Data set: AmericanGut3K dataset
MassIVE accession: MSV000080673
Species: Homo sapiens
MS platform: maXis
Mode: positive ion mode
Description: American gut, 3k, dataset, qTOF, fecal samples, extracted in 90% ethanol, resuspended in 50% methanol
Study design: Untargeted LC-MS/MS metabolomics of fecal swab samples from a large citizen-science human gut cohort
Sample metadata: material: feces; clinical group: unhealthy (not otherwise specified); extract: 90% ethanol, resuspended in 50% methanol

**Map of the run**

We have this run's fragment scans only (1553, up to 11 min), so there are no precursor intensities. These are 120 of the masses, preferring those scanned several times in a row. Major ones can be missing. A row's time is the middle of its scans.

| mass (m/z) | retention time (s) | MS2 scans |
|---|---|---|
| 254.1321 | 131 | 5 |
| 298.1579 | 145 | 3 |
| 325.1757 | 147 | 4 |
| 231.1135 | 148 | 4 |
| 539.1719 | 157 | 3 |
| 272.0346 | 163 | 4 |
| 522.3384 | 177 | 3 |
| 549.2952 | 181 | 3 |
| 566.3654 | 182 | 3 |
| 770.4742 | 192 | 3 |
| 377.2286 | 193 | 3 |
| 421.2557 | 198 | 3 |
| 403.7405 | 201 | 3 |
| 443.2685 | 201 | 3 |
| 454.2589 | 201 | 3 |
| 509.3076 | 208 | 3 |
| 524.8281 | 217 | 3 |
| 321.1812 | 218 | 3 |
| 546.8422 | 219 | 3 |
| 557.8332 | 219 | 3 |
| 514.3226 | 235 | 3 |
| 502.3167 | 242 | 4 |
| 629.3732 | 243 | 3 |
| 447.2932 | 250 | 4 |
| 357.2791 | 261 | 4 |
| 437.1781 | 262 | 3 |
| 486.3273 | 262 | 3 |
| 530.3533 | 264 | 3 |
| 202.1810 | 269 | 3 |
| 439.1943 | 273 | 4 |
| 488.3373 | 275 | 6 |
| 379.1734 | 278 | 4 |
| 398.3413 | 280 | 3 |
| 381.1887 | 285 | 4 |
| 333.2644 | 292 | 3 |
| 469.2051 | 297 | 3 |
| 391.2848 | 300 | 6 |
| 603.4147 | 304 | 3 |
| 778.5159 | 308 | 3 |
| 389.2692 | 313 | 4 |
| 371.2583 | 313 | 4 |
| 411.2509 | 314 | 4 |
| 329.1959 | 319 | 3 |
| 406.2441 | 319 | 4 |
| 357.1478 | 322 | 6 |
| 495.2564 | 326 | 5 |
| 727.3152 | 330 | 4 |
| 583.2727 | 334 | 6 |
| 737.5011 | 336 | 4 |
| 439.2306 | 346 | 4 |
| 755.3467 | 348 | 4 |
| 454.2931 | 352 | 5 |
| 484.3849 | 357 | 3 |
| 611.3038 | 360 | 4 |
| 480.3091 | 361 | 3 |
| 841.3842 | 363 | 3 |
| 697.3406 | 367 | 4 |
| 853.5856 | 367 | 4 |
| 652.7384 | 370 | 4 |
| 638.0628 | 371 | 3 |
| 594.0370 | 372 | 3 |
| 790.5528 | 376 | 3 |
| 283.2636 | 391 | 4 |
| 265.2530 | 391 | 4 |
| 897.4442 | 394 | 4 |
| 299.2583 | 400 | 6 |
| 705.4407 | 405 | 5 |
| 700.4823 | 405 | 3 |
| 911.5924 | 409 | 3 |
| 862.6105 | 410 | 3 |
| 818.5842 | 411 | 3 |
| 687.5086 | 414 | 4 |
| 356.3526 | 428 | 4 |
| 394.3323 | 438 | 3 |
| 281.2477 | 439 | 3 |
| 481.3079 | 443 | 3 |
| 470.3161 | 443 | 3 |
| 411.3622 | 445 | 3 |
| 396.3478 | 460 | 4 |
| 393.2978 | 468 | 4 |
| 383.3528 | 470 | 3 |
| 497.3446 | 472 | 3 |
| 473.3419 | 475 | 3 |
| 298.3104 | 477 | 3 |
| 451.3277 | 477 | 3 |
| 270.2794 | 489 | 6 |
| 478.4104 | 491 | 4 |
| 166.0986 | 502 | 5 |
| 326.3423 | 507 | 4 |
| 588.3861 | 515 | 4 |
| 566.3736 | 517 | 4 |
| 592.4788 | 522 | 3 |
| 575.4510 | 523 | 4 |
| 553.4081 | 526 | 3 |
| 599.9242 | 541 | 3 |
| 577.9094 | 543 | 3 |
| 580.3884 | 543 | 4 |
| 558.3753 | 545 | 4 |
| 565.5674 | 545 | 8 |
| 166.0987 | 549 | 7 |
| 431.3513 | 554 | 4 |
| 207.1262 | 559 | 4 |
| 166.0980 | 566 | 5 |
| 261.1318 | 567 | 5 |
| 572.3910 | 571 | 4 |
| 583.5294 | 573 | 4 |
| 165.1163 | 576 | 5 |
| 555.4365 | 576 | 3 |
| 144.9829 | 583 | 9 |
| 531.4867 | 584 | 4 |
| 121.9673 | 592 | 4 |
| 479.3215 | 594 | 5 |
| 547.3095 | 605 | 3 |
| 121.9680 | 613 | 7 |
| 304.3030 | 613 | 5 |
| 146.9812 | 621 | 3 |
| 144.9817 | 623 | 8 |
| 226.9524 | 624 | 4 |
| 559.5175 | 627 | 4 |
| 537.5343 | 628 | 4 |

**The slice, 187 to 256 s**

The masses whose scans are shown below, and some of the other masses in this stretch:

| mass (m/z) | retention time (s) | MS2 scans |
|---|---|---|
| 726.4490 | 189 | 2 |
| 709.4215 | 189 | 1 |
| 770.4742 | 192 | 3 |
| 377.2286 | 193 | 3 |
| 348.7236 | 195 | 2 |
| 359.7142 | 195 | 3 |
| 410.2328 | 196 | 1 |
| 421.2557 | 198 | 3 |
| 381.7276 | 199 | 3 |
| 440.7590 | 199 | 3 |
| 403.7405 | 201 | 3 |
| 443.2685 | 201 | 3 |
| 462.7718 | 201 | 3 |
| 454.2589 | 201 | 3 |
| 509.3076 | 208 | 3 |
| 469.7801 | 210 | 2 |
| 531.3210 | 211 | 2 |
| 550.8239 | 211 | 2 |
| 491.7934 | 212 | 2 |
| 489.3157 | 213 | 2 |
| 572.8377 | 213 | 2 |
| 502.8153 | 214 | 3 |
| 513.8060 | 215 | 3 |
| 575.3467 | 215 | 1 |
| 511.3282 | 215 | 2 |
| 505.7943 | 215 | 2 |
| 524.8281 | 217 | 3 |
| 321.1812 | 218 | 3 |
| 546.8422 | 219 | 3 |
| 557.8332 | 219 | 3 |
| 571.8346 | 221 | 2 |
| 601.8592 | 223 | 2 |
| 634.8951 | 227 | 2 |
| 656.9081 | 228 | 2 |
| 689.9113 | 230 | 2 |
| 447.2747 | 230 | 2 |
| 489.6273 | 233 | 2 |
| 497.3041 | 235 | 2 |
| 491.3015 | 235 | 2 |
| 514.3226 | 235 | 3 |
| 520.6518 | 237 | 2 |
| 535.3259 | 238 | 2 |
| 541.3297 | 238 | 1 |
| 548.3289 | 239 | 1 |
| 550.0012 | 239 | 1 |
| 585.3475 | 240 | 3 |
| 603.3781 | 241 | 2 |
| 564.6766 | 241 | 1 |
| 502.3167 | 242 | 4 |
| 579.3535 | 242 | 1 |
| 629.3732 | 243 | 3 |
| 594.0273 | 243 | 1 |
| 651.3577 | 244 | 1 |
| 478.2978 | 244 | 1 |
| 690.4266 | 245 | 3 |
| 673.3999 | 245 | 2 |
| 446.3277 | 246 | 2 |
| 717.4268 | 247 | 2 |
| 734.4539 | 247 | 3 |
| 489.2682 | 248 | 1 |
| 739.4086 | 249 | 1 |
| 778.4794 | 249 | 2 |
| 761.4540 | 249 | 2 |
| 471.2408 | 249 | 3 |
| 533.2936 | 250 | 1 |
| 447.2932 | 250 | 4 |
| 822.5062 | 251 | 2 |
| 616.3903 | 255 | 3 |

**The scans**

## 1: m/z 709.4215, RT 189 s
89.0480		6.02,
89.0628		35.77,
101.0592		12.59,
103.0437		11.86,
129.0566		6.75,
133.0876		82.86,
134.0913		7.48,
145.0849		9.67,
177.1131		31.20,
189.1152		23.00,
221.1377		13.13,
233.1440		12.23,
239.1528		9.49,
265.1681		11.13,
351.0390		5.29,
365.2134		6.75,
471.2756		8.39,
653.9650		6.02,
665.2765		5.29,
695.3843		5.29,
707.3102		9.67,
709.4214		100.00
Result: Tentative composition C31H65O17+. Another ion of the same compound would help confirm this. Much of the strong signal is not assigned to this ion.

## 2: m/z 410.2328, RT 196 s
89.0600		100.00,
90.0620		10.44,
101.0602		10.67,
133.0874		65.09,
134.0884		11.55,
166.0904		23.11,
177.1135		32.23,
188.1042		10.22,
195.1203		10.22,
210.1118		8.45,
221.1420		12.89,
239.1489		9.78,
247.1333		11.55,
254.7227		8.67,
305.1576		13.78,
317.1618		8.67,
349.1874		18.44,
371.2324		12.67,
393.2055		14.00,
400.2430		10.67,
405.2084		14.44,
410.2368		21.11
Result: Losses from the precursor: NH3 to 393.2055. Small ions: 101.0602 C5H9O2+, 89.0600 C4H9O2+.

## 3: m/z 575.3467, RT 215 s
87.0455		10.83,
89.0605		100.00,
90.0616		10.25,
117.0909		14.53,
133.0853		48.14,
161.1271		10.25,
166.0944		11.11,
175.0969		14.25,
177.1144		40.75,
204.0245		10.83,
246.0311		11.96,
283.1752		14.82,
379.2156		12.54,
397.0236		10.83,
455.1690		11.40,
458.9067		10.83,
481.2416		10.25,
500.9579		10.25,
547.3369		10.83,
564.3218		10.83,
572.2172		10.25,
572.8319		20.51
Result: Likely CCCCCCCCCCCCOCCOCCOCCOCCOCCOCCOCCOS(=O)(=O)O or a close isomer (C26H54O11S, [M+H]+).

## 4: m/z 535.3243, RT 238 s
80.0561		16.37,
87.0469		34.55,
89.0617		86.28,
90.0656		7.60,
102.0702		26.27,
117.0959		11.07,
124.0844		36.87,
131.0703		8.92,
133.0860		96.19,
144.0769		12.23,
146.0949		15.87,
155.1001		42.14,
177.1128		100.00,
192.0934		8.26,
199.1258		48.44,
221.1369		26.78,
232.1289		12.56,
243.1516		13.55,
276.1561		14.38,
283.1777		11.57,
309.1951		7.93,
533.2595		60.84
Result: Small ions: 131.0703 C6H11O3+.

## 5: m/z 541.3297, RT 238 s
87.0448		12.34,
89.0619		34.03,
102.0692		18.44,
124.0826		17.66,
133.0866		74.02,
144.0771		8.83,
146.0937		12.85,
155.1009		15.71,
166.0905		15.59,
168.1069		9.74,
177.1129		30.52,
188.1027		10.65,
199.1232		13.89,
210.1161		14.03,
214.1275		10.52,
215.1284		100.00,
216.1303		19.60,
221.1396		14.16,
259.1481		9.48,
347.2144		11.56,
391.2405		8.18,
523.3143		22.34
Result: Small ions: 87.0448 C4H7O2+.

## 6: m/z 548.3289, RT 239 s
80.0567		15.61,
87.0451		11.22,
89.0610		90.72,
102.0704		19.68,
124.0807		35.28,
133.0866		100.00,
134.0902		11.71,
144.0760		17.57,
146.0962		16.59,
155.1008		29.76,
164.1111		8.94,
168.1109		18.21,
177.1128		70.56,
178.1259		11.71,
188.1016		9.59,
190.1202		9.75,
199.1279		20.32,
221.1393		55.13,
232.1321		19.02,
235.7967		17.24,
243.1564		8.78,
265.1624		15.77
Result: Tentative composition C23H50NO13+. This scan alone may not settle the call.

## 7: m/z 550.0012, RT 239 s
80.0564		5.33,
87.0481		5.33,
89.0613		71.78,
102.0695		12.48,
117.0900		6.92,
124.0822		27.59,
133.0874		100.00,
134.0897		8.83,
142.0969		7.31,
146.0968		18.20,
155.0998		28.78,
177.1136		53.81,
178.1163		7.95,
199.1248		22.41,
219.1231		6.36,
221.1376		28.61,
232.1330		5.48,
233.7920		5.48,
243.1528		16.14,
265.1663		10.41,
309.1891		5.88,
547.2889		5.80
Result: Small ions: 146.0968 C10H12N+, 142.0969 C6H12N3O+.

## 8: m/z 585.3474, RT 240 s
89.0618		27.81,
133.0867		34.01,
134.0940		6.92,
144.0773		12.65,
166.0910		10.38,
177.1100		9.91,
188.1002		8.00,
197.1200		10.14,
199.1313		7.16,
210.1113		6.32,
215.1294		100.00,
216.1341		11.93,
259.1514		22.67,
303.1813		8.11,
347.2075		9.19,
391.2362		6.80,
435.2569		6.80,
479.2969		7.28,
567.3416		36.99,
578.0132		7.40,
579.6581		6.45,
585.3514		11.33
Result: Tentative composition C27H53O13+. This scan alone may not settle the call.

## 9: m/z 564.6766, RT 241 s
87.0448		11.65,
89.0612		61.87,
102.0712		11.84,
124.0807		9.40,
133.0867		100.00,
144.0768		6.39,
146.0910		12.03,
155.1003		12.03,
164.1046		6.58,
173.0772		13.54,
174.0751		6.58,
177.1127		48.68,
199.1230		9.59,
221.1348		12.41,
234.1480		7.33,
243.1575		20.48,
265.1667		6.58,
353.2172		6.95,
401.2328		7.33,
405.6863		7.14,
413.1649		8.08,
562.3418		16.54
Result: Small ions: 87.0448 C4H7O2+.

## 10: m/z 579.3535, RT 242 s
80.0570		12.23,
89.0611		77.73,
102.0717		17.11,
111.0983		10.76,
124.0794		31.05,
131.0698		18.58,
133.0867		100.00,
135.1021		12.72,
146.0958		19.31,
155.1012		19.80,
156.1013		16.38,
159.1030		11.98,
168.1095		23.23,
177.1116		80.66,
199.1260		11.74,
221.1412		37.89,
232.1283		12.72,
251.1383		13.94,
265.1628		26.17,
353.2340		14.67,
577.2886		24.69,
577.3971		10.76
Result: Tentative composition C32H51O9+. This scan alone may not settle the call.

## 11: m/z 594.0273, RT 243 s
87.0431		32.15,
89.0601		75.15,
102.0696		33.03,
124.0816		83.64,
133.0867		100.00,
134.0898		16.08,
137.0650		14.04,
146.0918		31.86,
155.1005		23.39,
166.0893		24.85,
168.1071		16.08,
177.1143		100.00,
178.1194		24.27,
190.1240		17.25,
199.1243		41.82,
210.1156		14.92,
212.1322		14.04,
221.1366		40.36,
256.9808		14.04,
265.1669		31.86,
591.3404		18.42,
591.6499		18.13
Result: Small ions: 146.0918 C5H12N3O2+, 89.0601 C4H9O2+, 87.0431 C4H7O2+.

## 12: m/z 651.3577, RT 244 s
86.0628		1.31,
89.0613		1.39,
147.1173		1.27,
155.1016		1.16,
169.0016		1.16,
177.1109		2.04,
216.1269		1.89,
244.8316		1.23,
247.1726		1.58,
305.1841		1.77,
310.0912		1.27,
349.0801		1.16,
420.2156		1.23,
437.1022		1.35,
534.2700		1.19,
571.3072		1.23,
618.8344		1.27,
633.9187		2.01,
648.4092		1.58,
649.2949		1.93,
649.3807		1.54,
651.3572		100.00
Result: Tentative composition C29H56NaO14+. Another ion of the same compound would help confirm this.

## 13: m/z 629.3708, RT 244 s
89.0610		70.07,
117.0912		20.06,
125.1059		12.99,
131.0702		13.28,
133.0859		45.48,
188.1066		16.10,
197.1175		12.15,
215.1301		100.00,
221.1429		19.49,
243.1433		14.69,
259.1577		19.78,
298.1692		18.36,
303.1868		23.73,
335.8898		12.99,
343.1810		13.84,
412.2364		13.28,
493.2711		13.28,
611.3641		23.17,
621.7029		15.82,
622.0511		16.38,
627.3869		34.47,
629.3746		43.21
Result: Tentative composition C29H57O14+. This scan alone may not settle the call. Much of the strong signal is not assigned to this ion.

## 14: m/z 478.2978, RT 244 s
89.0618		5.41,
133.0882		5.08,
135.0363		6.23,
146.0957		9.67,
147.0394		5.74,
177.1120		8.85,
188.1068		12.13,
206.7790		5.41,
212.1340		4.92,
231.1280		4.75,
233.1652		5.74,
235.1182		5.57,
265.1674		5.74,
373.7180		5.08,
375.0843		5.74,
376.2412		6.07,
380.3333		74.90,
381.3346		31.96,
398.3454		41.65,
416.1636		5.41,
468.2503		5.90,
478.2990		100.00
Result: Tentative composition C27H44NO4S+. This scan alone may not settle the call.

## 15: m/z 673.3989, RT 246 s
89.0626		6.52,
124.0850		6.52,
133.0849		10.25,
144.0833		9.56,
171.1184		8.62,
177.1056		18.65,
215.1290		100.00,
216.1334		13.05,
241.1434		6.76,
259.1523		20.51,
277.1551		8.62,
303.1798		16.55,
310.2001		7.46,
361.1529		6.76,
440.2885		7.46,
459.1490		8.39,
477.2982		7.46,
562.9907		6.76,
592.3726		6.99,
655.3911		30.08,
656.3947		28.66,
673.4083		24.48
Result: Tentative composition C31H61O15+. This scan alone may not settle the call.

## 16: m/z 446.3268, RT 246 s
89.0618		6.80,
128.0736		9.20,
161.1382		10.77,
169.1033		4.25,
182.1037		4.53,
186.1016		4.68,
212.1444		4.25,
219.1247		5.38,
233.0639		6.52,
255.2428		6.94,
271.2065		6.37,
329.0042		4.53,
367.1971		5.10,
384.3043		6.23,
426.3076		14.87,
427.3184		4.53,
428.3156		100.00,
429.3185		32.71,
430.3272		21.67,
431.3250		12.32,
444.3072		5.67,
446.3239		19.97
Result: The ion is C27H44NO4+. This scan alone may not settle the call. Estimated probability 0.94.
Annotated peaks: 446.3239 = C27H44NO4+ precursor; 428.3156 = C27H42NO3+ (loss of H2O); 271.2065 = C19H27O+

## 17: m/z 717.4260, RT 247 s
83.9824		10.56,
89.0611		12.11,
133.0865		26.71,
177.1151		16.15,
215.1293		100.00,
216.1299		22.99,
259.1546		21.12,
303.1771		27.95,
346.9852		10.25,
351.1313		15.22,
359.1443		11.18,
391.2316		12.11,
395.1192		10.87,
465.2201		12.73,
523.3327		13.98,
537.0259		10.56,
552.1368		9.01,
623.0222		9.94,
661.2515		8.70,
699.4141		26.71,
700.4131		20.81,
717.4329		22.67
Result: Tentative composition C33H65O16+. This scan alone may not settle the call.

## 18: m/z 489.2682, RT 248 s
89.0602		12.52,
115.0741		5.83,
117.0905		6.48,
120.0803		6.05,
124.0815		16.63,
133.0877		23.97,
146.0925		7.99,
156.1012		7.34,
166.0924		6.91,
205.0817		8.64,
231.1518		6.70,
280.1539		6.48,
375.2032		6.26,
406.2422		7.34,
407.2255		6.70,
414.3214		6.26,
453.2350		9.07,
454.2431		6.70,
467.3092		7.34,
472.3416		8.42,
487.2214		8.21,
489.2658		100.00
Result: Small ions: 120.0803 C8H10N+, 89.0602 C4H9O2+.

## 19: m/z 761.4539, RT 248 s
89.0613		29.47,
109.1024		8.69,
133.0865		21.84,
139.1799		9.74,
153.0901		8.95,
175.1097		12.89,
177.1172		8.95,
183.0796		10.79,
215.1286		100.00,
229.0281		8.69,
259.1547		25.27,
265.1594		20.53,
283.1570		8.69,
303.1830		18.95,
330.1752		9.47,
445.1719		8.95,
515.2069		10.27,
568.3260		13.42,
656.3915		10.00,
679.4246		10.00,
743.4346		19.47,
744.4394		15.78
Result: C35H69O17+; most likely C35H68O17 as [M+H]+. No structure assigned. This scan alone may not settle the call. Estimated probability 0.86.
Ranked candidates for C35H68O17 [M+H]+: O=C(O)CCCCCCCC(=O)OCCOCCOCCOCCOCCOCCOCCOCCOCCOCCOCCOCCOCCO (in silico), p=0.15; other, p=0.85
Annotated peaks: 679.4246 = C34H63O13+; 265.1594 = C19H21O+; 259.1547 = C13H23O5+; 215.1286 = C11H19O4+; 183.0796 = C13H11O+; 153.0901 = C9H13O2+

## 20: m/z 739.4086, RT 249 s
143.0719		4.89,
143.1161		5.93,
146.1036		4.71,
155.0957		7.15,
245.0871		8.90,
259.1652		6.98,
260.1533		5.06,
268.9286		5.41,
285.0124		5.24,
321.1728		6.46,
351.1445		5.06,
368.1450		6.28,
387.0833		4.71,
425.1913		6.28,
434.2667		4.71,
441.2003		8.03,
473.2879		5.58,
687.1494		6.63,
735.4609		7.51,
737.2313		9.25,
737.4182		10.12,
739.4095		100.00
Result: The ion is C33H64NaO16+. Another ion of the same compound would help confirm this.

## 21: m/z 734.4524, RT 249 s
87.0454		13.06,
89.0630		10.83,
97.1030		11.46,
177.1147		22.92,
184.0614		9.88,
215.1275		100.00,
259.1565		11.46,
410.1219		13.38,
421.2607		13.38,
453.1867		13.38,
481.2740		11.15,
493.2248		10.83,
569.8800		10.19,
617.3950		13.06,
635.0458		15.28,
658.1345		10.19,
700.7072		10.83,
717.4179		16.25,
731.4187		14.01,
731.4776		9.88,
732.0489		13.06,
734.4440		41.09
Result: The ion is C33H68NO16+. This scan alone may not settle the call.

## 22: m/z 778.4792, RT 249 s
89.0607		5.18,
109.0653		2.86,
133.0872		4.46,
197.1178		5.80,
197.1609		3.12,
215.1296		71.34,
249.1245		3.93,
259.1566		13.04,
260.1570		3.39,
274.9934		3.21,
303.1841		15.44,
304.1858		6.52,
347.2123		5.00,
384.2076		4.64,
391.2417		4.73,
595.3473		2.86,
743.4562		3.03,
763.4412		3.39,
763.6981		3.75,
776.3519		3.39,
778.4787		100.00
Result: Appears at about the same time as scan 19, and together they fit one molecule, C35H68O17, as [M+H]+ there and [M+NH4]+ here. The ion is then C35H72NO17+.
Annotated peaks: 778.4787 = C35H72NO17+ precursor; 391.2417 = C30H31+; 303.1841 = C18H25NO3+•; 259.1566 = C16H21NO2+•; 215.1296 = C14H17NO+•; 197.1178 = C11H17O3+; 109.0653 = C7H9O+

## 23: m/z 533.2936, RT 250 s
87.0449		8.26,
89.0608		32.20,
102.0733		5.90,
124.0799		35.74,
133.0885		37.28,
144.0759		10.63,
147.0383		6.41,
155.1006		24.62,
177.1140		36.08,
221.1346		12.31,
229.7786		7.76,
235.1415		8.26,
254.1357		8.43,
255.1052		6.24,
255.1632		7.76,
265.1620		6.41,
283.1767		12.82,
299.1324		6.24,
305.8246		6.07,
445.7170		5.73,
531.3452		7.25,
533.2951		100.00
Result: Tentative composition C26H45O11+. This scan alone may not settle the call.

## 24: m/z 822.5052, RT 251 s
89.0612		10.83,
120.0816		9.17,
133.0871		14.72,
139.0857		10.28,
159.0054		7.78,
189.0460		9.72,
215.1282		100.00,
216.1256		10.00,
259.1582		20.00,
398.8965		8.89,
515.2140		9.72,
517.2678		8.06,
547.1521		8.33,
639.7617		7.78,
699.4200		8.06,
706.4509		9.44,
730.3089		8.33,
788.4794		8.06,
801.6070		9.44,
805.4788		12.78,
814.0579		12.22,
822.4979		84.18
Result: C37H76NO18+; most likely C37H72O18 as [M+NH4]+. No structure assigned. This scan alone may not settle the call. Estimated probability 0.86.
Ranked candidates for C37H72O18 [M+NH4]+: O=C(O)CCCCCCCC(=O)OCCOCCOCCOCCOCCOCCOCCOCCOCCOCCOCCOCCOCCOCCO (in silico), p=0.16; other, p=0.84
Annotated peaks: 822.4979 = C37H76NO18+ precursor; 805.4788 = C37H73O18+ (loss of NH3); 215.1282 = C11H19O4+

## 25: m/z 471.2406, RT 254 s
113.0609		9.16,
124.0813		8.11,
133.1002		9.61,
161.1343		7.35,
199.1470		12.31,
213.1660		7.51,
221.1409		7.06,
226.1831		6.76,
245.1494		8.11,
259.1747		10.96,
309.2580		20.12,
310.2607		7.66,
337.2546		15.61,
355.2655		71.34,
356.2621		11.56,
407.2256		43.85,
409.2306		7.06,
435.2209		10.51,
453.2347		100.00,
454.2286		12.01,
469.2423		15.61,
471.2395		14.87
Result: C24H39O7S+; most likely C24H38O7S as [M+H]+. No structure assigned. Estimated probability 0.75. Class: Steroids and steroid derivatives.
Annotated peaks: 471.2395 = C24H39O7S+ precursor; 435.2209 = C24H35O5S+ (loss of 2 H2O); 407.2256 = C23H35O4S+ (loss of CH2O2 + H2O); 355.2655 = C21H39O2S+; 337.2546 = C21H37OS+; 309.2580 = C23H33+; 213.1660 = C13H25S+; 199.1470 = C15H19+

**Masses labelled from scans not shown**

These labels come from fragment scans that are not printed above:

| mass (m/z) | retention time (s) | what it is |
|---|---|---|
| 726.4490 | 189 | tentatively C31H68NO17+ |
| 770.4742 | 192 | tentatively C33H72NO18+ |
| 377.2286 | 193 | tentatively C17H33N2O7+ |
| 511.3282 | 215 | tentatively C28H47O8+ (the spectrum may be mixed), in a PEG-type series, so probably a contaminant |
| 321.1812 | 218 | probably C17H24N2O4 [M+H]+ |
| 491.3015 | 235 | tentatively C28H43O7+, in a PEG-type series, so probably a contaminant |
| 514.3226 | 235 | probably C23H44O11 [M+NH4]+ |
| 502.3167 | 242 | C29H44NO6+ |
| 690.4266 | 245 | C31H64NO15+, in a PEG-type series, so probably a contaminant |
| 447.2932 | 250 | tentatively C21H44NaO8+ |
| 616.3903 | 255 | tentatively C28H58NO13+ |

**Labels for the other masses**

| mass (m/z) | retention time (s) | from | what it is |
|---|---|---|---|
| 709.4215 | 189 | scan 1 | tentatively C31H65O17+ (the spectrum may be mixed) |
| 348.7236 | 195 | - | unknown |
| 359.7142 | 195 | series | probably an ethoxylated polymer, in a series with steps of C2H4O |
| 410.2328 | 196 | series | probably an ethoxylated polymer, in a series with steps of C2H4O |
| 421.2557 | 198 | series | probably an ethoxylated polymer, in a series with steps of C2H4O |
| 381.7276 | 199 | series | probably an ethoxylated polymer, in a series with steps of C2H4O |
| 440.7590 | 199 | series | probably an ethoxylated polymer, in a series with steps of C2H4O |
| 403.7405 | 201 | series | probably an ethoxylated polymer, in a series with steps of C2H4O |
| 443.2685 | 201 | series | probably an ethoxylated polymer, in a series with steps of C2H4O |
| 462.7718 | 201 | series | probably an ethoxylated polymer, in a series with steps of C2H4O |
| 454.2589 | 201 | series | probably an ethoxylated polymer, in a series with steps of C2H4O |
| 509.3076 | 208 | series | probably an ethoxylated polymer, in a series with steps of C2H4O |
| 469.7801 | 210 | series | probably an ethoxylated polymer, in a series with steps of C2H4O |
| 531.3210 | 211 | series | probably an ethoxylated polymer, in a series with steps of C2H4O |
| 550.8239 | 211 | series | probably an ethoxylated polymer, in a series with steps of C2H4O |
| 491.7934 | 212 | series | probably an ethoxylated polymer, in a series with steps of C2H4O |
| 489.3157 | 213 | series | probably an ethoxylated polymer, in a series with steps of C2H4O |
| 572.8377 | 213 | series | probably an ethoxylated polymer, in a series with steps of C2H4O |
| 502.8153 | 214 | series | probably an ethoxylated polymer, in a series with steps of C2H4O |
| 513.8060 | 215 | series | probably an ethoxylated polymer, in a series with steps of C2H4O |
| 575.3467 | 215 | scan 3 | likely CCCCCCCCCCCCOCCOCCOCCOCCOCCOCCOCCOS(=O)(=O)O or an isomer, C26H54O11S [M+H]+, usually a lab contaminant |
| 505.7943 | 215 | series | probably an ethoxylated polymer, in a series with steps of C2H4O |
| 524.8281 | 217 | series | probably an ethoxylated polymer, in a series with steps of C2H4O |
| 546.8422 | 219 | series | probably an ethoxylated polymer, in a series with steps of C2H4O |
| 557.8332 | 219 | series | probably an ethoxylated polymer, in a series with steps of C2H4O |
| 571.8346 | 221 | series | probably an ethoxylated polymer, in a series with steps of C2H4O |
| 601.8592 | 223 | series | probably an ethoxylated polymer, in a series with steps of C2H4O |
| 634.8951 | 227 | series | probably an ethoxylated polymer, in a series with steps of C2H4O |
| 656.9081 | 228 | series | probably an ethoxylated polymer, in a series with steps of C2H4O |
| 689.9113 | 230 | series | probably an ethoxylated polymer, in a series with steps of C2H4O |
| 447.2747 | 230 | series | probably an ethoxylated polymer, in a series with steps of C2H4O |
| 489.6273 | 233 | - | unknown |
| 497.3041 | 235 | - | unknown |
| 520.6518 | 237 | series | probably an ethoxylated polymer, in a series with steps of C2H4O |
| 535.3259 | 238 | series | probably an ethoxylated polymer, in a series with steps of C2H4O |
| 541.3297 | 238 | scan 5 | unknown |
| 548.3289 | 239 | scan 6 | tentatively C23H50NO13+ |
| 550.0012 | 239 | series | probably an ethoxylated polymer, in a series with steps of C2H4O |
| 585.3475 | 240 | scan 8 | tentatively C27H53O13+, in a PEG-type series, so probably a contaminant |
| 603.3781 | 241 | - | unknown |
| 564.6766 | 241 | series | probably an ethoxylated polymer, in a series with steps of C2H4O |
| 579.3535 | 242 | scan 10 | tentatively C32H51O9+, in a PEG-type series, so probably a contaminant |
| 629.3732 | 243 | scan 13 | tentatively C29H57O14+ (the spectrum may be mixed), in a PEG-type series, so probably a contaminant |
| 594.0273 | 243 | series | probably an ethoxylated polymer, in a series with steps of C2H4O |
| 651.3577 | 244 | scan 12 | tentatively C29H56NaO14+ |
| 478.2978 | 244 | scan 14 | tentatively C27H44NO4S+ |
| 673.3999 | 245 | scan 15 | tentatively C31H61O15+, in a PEG-type series, so probably a contaminant |
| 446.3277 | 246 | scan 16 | probably C27H44NO4+ |
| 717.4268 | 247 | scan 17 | tentatively C33H65O16+, in a PEG-type series, so probably a contaminant |
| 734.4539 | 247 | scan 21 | probably C33H68NO16+, in a PEG-type series, so probably a contaminant |
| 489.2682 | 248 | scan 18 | unknown |
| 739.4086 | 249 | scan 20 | probably C33H64NaO16+ |
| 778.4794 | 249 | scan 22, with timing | probably [M+NH4]+ of the molecule that gives 761.4540 (C35H68O17), in a PEG-type series, so probably a contaminant |
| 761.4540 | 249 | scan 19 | probably C35H68O17 [M+H]+, in a PEG-type series, so probably a contaminant |
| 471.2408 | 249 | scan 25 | probably C24H38O7S [M+H]+ |
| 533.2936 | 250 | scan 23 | tentatively C26H45O11+ |
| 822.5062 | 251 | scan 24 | probably C37H72O18 [M+NH4]+, in a PEG-type series, so probably a contaminant |

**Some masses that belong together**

- At 249 s, 2 masses probably come from one molecule, C35H68O17, in a PEG-type series, so probably a contaminant: 761.4540 [M+H]+ and 778.4794 [M+NH4]+.